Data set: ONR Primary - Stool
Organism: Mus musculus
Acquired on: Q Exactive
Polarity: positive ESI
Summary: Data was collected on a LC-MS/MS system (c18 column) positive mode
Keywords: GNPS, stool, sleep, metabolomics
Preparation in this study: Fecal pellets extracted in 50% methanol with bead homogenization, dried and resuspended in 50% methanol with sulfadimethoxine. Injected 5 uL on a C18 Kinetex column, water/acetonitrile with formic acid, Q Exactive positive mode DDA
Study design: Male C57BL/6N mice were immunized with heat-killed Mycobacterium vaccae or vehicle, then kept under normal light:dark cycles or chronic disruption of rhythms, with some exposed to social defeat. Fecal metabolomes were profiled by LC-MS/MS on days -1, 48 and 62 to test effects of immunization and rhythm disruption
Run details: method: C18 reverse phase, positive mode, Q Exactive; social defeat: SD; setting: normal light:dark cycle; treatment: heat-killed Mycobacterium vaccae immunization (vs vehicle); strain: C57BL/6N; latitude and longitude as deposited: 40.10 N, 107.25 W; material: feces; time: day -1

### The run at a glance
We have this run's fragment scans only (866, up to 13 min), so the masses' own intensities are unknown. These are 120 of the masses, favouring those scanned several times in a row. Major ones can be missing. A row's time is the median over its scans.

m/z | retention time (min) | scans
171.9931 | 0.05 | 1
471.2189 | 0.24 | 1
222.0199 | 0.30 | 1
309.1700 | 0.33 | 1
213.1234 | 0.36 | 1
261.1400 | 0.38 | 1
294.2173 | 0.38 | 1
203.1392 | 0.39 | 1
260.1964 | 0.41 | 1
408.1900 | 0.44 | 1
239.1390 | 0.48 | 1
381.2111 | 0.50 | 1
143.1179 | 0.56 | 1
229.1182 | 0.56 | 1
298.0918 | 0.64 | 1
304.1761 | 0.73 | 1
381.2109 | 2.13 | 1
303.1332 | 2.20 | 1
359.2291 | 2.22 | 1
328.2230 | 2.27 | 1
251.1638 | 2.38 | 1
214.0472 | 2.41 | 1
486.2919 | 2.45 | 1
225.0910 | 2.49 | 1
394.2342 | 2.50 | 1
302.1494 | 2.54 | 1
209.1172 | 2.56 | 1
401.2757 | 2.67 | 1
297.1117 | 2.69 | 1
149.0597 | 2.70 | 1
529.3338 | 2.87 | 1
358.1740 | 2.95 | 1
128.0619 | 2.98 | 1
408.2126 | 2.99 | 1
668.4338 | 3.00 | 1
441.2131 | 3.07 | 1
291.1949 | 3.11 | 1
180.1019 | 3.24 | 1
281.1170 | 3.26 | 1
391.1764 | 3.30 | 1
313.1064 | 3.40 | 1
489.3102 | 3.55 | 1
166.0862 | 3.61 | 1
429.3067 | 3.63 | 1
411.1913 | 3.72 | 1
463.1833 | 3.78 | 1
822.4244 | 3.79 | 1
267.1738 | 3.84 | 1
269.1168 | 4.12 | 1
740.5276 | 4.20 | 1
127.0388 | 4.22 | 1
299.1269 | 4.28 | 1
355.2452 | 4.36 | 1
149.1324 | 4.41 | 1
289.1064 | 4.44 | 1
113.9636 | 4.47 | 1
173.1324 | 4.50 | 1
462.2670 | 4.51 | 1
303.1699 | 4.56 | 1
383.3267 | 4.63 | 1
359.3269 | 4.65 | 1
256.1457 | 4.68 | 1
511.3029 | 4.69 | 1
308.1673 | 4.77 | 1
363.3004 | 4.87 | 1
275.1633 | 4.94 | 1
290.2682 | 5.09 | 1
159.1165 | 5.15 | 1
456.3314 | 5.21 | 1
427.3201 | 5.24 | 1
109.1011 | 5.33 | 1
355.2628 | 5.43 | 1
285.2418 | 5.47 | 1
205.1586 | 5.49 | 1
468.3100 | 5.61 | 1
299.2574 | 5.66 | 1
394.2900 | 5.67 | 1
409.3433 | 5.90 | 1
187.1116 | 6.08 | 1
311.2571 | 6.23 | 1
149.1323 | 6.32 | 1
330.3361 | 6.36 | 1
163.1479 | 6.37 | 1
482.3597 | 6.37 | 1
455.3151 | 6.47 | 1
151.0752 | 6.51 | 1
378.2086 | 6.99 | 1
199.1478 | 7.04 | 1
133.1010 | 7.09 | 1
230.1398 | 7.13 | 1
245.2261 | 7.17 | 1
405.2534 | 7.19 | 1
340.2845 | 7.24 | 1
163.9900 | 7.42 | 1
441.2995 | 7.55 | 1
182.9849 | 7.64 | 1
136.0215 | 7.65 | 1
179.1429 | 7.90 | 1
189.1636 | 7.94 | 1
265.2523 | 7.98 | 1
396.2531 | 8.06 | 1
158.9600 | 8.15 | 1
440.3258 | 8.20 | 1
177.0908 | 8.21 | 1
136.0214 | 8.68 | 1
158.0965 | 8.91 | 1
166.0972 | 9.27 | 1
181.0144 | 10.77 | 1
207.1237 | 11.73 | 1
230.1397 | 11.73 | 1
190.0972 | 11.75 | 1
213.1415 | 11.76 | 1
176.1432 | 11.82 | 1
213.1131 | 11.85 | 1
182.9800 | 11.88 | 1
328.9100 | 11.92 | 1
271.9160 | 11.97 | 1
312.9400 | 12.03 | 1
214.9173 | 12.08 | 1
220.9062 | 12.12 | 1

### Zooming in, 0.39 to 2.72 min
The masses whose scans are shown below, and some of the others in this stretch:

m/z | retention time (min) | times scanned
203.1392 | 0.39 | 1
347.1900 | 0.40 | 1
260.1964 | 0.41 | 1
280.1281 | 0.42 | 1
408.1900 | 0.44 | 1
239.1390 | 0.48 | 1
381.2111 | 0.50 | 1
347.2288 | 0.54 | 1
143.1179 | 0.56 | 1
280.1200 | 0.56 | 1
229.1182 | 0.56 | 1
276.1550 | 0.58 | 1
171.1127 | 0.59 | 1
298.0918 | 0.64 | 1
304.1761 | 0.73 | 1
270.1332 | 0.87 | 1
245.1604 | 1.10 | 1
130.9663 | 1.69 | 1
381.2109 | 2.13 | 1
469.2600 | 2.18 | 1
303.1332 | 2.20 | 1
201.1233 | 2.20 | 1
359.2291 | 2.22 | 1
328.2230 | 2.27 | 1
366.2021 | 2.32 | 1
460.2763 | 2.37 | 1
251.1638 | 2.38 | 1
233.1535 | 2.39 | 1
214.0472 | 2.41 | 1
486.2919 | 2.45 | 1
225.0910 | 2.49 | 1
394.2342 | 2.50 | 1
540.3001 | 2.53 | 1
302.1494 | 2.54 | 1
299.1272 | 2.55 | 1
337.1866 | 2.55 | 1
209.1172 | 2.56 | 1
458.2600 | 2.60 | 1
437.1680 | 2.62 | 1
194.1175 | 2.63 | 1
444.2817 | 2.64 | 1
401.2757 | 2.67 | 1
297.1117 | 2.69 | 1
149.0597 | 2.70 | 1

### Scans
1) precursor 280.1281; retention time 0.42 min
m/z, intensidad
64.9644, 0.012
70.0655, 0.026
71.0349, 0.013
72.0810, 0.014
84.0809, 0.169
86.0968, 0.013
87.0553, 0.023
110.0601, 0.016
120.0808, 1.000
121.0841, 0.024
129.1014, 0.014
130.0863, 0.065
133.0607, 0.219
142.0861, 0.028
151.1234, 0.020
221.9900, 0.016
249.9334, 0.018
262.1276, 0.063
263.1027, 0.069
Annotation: Tentatively Phe-Asn, NC(=O)CC(NC(=O)C(N)Cc1ccccc1)C(=O)O or a related isomer (C13H17N3O4, [M+H]+). Class: Carboxylic acids and derivatives.
Peaks:
- 263.1027 C13H15N2O4+
- 133.0607 C4H9N2O3+
- 130.0863 C6H12NO2+
- 120.0808 C8H10N+
- 84.0809 C5H10N+

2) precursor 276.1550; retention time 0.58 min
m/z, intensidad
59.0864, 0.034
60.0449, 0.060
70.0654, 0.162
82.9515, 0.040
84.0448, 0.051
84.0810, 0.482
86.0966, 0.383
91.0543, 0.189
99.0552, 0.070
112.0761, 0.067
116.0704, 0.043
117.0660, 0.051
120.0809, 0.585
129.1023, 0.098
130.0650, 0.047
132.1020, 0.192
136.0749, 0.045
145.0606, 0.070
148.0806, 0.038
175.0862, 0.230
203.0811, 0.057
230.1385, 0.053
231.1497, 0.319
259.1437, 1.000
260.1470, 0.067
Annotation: Ion C11H22N3O5+, likely [M+H]+ of C11H21N3O5; structure open.
Peaks:
- 175.0862 C10H11N2O+
- 145.0606 C5H9N2O3+
- 136.0749 C8H10NO+
- 132.1020 C6H14NO2+
- 130.0650 C9H8N+
- 129.1023 C6H13N2O+
- 120.0809 C8H10N+
- 117.0660 C4H9N2O2+
- 116.0704 C5H10NO2+
- 112.0761 C6H10NO+
- 99.0552 C4H7N2O+
- 91.0543 C7H7+
- 86.0966 C5H12N+
- 84.0810 C5H10N+
- 84.0448 C4H6NO+
- 70.0654 C4H8N+
- 60.0449 C2H6NO+

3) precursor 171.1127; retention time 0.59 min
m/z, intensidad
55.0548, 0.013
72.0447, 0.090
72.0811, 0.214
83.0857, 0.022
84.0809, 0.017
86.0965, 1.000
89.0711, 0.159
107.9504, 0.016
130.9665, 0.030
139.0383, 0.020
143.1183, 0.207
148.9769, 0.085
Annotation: Ion C8H15N2O2+, likely [M+H]+ of C8H14N2O2; structure open.
Candidates for C8H14N2O2 [M+H]+, with the chance of each:
- 2-methyl-5-propan-2-yl-2,5-dihydropyrazine-3,6-diol, CC1N=C(O)C(C(C)C)N=C1O (7%)
- 3-(2-methylpropyl)piperazine-2,5-dione, CC(C)CC1NC(=O)CNC1=O (4%)
- something else (89%)
Peaks:
- 143.1183 C7H15N2O+
- 89.0711 C3H9N2O+
- 86.0965 C5H12N+
- 72.0811 C4H10N+
- 72.0447 C3H6NO+

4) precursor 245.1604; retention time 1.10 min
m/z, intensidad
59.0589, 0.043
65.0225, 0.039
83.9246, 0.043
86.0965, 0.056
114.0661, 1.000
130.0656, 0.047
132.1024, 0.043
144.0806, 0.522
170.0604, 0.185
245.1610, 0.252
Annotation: Ion C10H21N4O3+, likely [M+H]+ of C10H20N4O3; structure open. Class: Carboxylic acids and derivatives. A better scan would help confirm this.
Candidates for C10H20N4O3 [M+H]+, with the chance of each:
- CCC(C)C(NC(=O)CN(C)C(=N)N)C(=O)O (10%)
- CC(C)CC(NC(=O)CN(C)C(=N)N)C(=O)O (9%)
- something else (81%)
Peaks:
- 245.1610 precursor
- 132.1024 C6H14NO2+
- 130.0656 C9H8N+
- 114.0661 C4H8N3O+
- 86.0965 C5H12N+

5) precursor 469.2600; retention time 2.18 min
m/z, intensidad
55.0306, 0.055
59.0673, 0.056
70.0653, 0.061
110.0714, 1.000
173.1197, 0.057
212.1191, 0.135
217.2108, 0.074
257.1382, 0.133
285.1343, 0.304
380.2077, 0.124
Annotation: By mass alone: 110.0714 C5H8N3+, 70.0653 C4H8N+. Commonly read as 110.0714 (histidine immonium), though other structures fit.

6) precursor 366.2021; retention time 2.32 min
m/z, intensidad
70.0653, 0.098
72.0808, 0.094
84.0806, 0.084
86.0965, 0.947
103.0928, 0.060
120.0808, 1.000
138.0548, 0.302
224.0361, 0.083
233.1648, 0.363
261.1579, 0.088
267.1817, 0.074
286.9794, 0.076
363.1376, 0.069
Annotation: Tentatively Phe-Leu-Ser, CC(C)CC(NC(=O)C(N)Cc1ccccc1)C(=O)NC(CO)C(=O)O or a related isomer (C18H27N3O5, [M+H]+). Class: Polypeptides.
Candidates for C18H27N3O5 [M+H]+, with the chance of each:
- Phe-Ile-Ser, CCC(C)C(NC(=O)C(N)Cc1ccccc1)C(=O)NC(CO)C(=O)O (17%)
- Phe-Leu-Ser, CC(C)CC(NC(=O)C(N)Cc1ccccc1)C(=O)NC(CO)C(=O)O (17%)
- Leu-Phe-Ser, CC(C)CC(N)C(=O)NC(Cc1ccccc1)C(=O)NC(CO)C(=O)O (3%)
- something else (63%)
Peaks:
- 233.1648 C14H21N2O+
- 138.0548 C7H8NO2+
- 120.0808 C8H10N+
- 86.0965 C5H12N+
- 84.0806 C5H10N+
- 72.0808 C4H10N+
- 70.0653 C4H8N+

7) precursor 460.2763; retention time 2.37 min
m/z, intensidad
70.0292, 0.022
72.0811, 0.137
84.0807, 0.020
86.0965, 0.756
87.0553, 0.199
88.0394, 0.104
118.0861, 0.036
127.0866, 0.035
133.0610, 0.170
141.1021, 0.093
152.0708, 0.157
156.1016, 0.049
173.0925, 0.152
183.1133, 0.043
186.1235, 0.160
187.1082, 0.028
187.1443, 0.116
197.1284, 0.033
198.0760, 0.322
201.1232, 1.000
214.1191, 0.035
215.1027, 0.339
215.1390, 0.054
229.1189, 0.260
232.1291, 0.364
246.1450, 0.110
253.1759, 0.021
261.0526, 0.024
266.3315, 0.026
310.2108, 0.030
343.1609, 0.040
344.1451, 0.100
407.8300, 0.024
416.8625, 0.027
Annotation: Best ion formula, uncertain: C20H38N5O7+.
Peaks:
- 344.1451 C14H22N3O7+
- 246.1450 C10H20N3O4+
- 232.1291 C9H18N3O4+
- 229.1189 C10H17N2O4+
- 215.1390 C10H19N2O3+
- 215.1027 C9H15N2O4+
- 201.1232 C9H17N2O3+
- 198.0760 C9H12NO4+
- 187.1443 C9H19N2O2+
- 186.1235 C8H16N3O2+
- 183.1133 C9H15N2O2+
- 173.0925 C7H13N2O3+
- 156.1016 C8H14NO2+
- 152.0708 C8H10NO2+
- 141.1021 C7H13N2O+
- 133.0610 C4H9N2O3+
- 88.0394 C3H6NO2+
- 87.0553 C3H7N2O+
- 86.0965 C5H12N+
- 72.0811 C4H10N+

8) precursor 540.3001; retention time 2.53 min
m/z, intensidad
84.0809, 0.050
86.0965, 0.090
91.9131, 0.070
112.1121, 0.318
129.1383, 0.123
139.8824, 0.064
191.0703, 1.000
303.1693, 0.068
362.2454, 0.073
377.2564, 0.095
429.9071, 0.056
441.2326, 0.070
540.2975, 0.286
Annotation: By mass alone: 129.1383 C7H17N2+, 112.1121 C7H14N+, 86.0965 C5H12N+, 84.0809 C5H10N+.

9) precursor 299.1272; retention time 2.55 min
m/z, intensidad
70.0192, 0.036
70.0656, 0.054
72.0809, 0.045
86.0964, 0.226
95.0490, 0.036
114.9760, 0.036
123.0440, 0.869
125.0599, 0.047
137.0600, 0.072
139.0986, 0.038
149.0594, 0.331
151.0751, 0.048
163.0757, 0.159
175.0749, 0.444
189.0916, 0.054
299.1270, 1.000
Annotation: By mass alone: 137.0600 C8H9O2+, 125.0599 C7H9O2+, 123.0440 C7H7O2+, 86.0964 C5H12N+, 72.0809 C4H10N+, 70.0656 C4H8N+. Commonly read as 86.0964 (leucine or isoleucine immonium), though other structures fit.

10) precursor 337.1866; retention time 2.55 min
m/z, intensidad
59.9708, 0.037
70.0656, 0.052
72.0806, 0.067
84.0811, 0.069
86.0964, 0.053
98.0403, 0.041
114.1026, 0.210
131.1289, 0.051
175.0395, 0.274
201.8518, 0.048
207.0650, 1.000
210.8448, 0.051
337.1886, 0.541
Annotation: Likely Sinapoylagmatine, COc1cc(C=CC(=O)NCCCCN=C(N)N)cc(OC)c1O or a close isomer (C16H24N4O4, [M+H]+). Class: Cinnamic acids and derivatives.
Candidates for C16H24N4O4 [M+H]+, with the chance of each:
- Sinapoylagmatine, COc1cc(C=CC(=O)NCCCCN=C(N)N)cc(OC)c1O (19%)
- something else (81%)
Peaks:
- 337.1886 precursor
- 207.0650 C11H11O4+
- 175.0395 C10H7O3+
- 131.1289 C5H15N4+
- 114.1026 C5H12N3+
- 86.0964 C5H12N+
- 84.0811 C5H10N+
- 72.0806 C4H10N+
- 70.0656 C4H8N+

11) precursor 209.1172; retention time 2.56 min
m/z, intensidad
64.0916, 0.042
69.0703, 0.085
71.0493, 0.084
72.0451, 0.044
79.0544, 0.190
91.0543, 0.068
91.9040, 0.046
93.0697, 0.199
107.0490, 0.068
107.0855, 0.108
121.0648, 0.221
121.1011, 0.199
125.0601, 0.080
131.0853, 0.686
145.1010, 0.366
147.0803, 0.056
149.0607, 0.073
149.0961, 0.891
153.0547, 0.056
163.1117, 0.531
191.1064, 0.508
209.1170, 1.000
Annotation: Tentatively 12-hydroxyjasmonic acid, O=C(O)CC1CCC(=O)C1CC=CCCO or a related isomer (C12H18O4, [M+H-H2O]+).
Candidates for C12H18O4 [M+H-H2O]+, with the chance of each:
- 12-hydroxyjasmonic acid, O=C(O)CC1CCC(=O)C1CC=CCCO (23%)
- 4'-hydroxyjasmonic acid, CC(O)C=CCC1C(=O)CCC1CC(=O)O (6%)
- something else (71%)
Peaks:
- 209.1170 precursor
- 191.1064 C12H15O2+
- 163.1117 C11H15O+
- 153.0547 C8H9O3+
- 149.0961 C10H13O+
- 149.0607 C9H9O2+
- 147.0803 C10H11O+
- 145.1010 C11H13+
- 131.0853 C10H11+
- 125.0601 C7H9O2+
- 121.1011 C9H13+
- 121.0648 C8H9O+
- 107.0855 C8H11+
- 107.0490 C7H7O+
- 93.0697 C7H9+
- 91.0543 C7H7+
- 79.0544 C6H7+
- 71.0493 C4H7O+
- 69.0703 C5H9+

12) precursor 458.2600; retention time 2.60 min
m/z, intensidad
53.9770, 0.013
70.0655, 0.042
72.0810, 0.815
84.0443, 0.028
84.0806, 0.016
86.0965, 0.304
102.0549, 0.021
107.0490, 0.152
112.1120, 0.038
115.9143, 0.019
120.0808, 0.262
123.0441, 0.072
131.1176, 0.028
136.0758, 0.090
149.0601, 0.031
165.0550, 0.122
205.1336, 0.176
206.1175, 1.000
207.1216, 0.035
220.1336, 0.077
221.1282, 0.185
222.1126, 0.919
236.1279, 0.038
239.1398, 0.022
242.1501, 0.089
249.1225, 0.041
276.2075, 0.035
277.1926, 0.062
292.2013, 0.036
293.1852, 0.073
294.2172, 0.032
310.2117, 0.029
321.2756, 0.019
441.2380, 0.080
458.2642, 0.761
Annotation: By mass alone: 136.0758 C8H10NO+, 123.0441 C7H7O2+, 120.0808 C8H10N+, 107.0490 C7H7O+, 86.0965 C5H12N+, 72.0810 C4H10N+. Commonly read as 120.0808 (phenylalanine immonium), 86.0965 (leucine or isoleucine immonium), though other structures fit.

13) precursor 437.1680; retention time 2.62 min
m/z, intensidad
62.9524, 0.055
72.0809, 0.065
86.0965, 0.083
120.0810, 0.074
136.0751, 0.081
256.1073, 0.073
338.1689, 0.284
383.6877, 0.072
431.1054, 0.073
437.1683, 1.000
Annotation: The ion is C22H26N2NaO6+. This ion alone may not settle the call.

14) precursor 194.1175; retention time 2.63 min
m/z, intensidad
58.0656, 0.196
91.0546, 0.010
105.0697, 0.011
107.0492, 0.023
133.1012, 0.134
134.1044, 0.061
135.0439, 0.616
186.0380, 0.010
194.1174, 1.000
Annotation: [M]+ of C11H16NO2; best candidate, uncertain: (4-carboxyphenyl)methyl-trimethylazanium, C[N+](C)(C)Cc1ccc(C(=O)O)cc1.
Candidates for C11H16NO2 [M]+, with the chance of each:
- (4-carboxyphenyl)methyl-trimethylazanium, C[N+](C)(C)Cc1ccc(C(=O)O)cc1 (56%)
- (3-carboxyphenyl)methyl-trimethylazanium, C[N+](C)(C)Cc1cccc(C(=O)O)c1 (6%)
- something else (38%)
Peaks:
- 194.1174 precursor
- 135.0439 C8H7O2+
- 133.1012 C10H13+
- 58.0656 C3H8N+

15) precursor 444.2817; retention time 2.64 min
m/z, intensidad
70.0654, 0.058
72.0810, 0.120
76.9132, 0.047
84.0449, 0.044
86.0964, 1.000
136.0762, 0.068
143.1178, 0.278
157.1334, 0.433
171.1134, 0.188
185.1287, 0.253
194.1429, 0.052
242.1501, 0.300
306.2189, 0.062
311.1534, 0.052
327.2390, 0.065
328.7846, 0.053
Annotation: Best ion formula, uncertain: C20H38N5O6+.
Peaks:
- 327.2390 C16H31N4O3+
- 242.1501 C11H20N3O3+
- 185.1287 C9H17N2O2+
- 171.1134 C8H15N2O2+
- 157.1334 C8H17N2O+
- 143.1178 C7H15N2O+
- 136.0762 C8H10NO+
- 86.0964 C5H12N+
- 84.0449 C4H6NO+
- 72.0810 C4H10N+
- 70.0654 C4H8N+

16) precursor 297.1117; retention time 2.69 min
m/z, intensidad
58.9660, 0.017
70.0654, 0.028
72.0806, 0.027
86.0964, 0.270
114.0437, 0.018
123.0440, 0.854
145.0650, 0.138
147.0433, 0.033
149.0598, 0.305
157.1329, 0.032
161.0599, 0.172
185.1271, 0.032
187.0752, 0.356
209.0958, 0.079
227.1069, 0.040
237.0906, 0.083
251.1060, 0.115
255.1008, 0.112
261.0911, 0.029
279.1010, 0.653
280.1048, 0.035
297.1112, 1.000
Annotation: Losses from the precursor: H2O to 279.1010, C2H2O to 255.1008, CH2O2 to 251.1060. By mass alone: 123.0440 C7H7O2+, 86.0964 C5H12N+. Commonly read as 86.0964 (leucine or isoleucine immonium), though other structures fit.

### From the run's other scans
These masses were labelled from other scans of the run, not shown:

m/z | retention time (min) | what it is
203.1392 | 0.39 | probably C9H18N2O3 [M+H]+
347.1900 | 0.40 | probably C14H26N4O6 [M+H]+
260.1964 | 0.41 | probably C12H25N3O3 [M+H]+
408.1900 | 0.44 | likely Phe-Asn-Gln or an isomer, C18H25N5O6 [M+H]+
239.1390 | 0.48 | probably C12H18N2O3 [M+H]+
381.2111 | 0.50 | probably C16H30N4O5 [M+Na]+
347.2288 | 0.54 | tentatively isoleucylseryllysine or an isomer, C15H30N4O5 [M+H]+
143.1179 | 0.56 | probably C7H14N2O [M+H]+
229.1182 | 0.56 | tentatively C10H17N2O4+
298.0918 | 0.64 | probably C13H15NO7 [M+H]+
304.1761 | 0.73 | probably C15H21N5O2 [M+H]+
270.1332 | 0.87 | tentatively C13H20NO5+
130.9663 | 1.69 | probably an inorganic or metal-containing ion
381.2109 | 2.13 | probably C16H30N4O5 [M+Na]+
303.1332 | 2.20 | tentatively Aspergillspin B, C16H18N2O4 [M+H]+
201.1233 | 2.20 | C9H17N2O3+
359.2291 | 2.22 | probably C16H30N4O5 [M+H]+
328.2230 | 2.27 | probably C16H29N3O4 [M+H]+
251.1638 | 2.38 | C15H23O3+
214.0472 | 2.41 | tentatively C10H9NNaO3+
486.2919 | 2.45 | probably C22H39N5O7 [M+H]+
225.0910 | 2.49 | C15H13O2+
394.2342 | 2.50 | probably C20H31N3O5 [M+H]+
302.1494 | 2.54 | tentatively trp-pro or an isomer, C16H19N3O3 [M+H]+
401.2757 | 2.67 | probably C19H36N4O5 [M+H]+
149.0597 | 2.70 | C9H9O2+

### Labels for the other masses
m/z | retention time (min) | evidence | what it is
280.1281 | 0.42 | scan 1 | tentatively Phe-Asn or an isomer, C13H17N3O4 [M+H]+
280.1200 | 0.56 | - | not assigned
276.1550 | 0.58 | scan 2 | probably C11H21N3O5 [M+H]+
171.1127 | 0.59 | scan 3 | probably C8H14N2O2 [M+H]+
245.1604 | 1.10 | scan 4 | probably C10H20N4O3 [M+H]+
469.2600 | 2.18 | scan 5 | not assigned
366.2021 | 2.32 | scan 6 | tentatively Phe-Leu-Ser or an isomer, C18H27N3O5 [M+H]+
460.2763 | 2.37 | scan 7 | tentatively C20H38N5O7+
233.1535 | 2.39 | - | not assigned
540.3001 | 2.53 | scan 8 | not assigned
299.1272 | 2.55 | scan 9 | not assigned
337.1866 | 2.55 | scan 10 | likely Sinapoylagmatine or an isomer, C16H24N4O4 [M+H]+
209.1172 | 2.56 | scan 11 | tentatively 12-hydroxyjasmonic acid or an isomer, C12H18O4 [M+H-H2O]+
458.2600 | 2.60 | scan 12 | not assigned
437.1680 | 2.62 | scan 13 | probably C22H26N2NaO6+
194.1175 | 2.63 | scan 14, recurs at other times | tentatively (4-carboxyphenyl)methyl-trimethylazanium, C11H16NO2 [M]+, usually a lab contaminant (perhaps background, or a peak's tail)
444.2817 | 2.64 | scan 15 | tentatively C20H38N5O6+
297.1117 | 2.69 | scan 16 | not assigned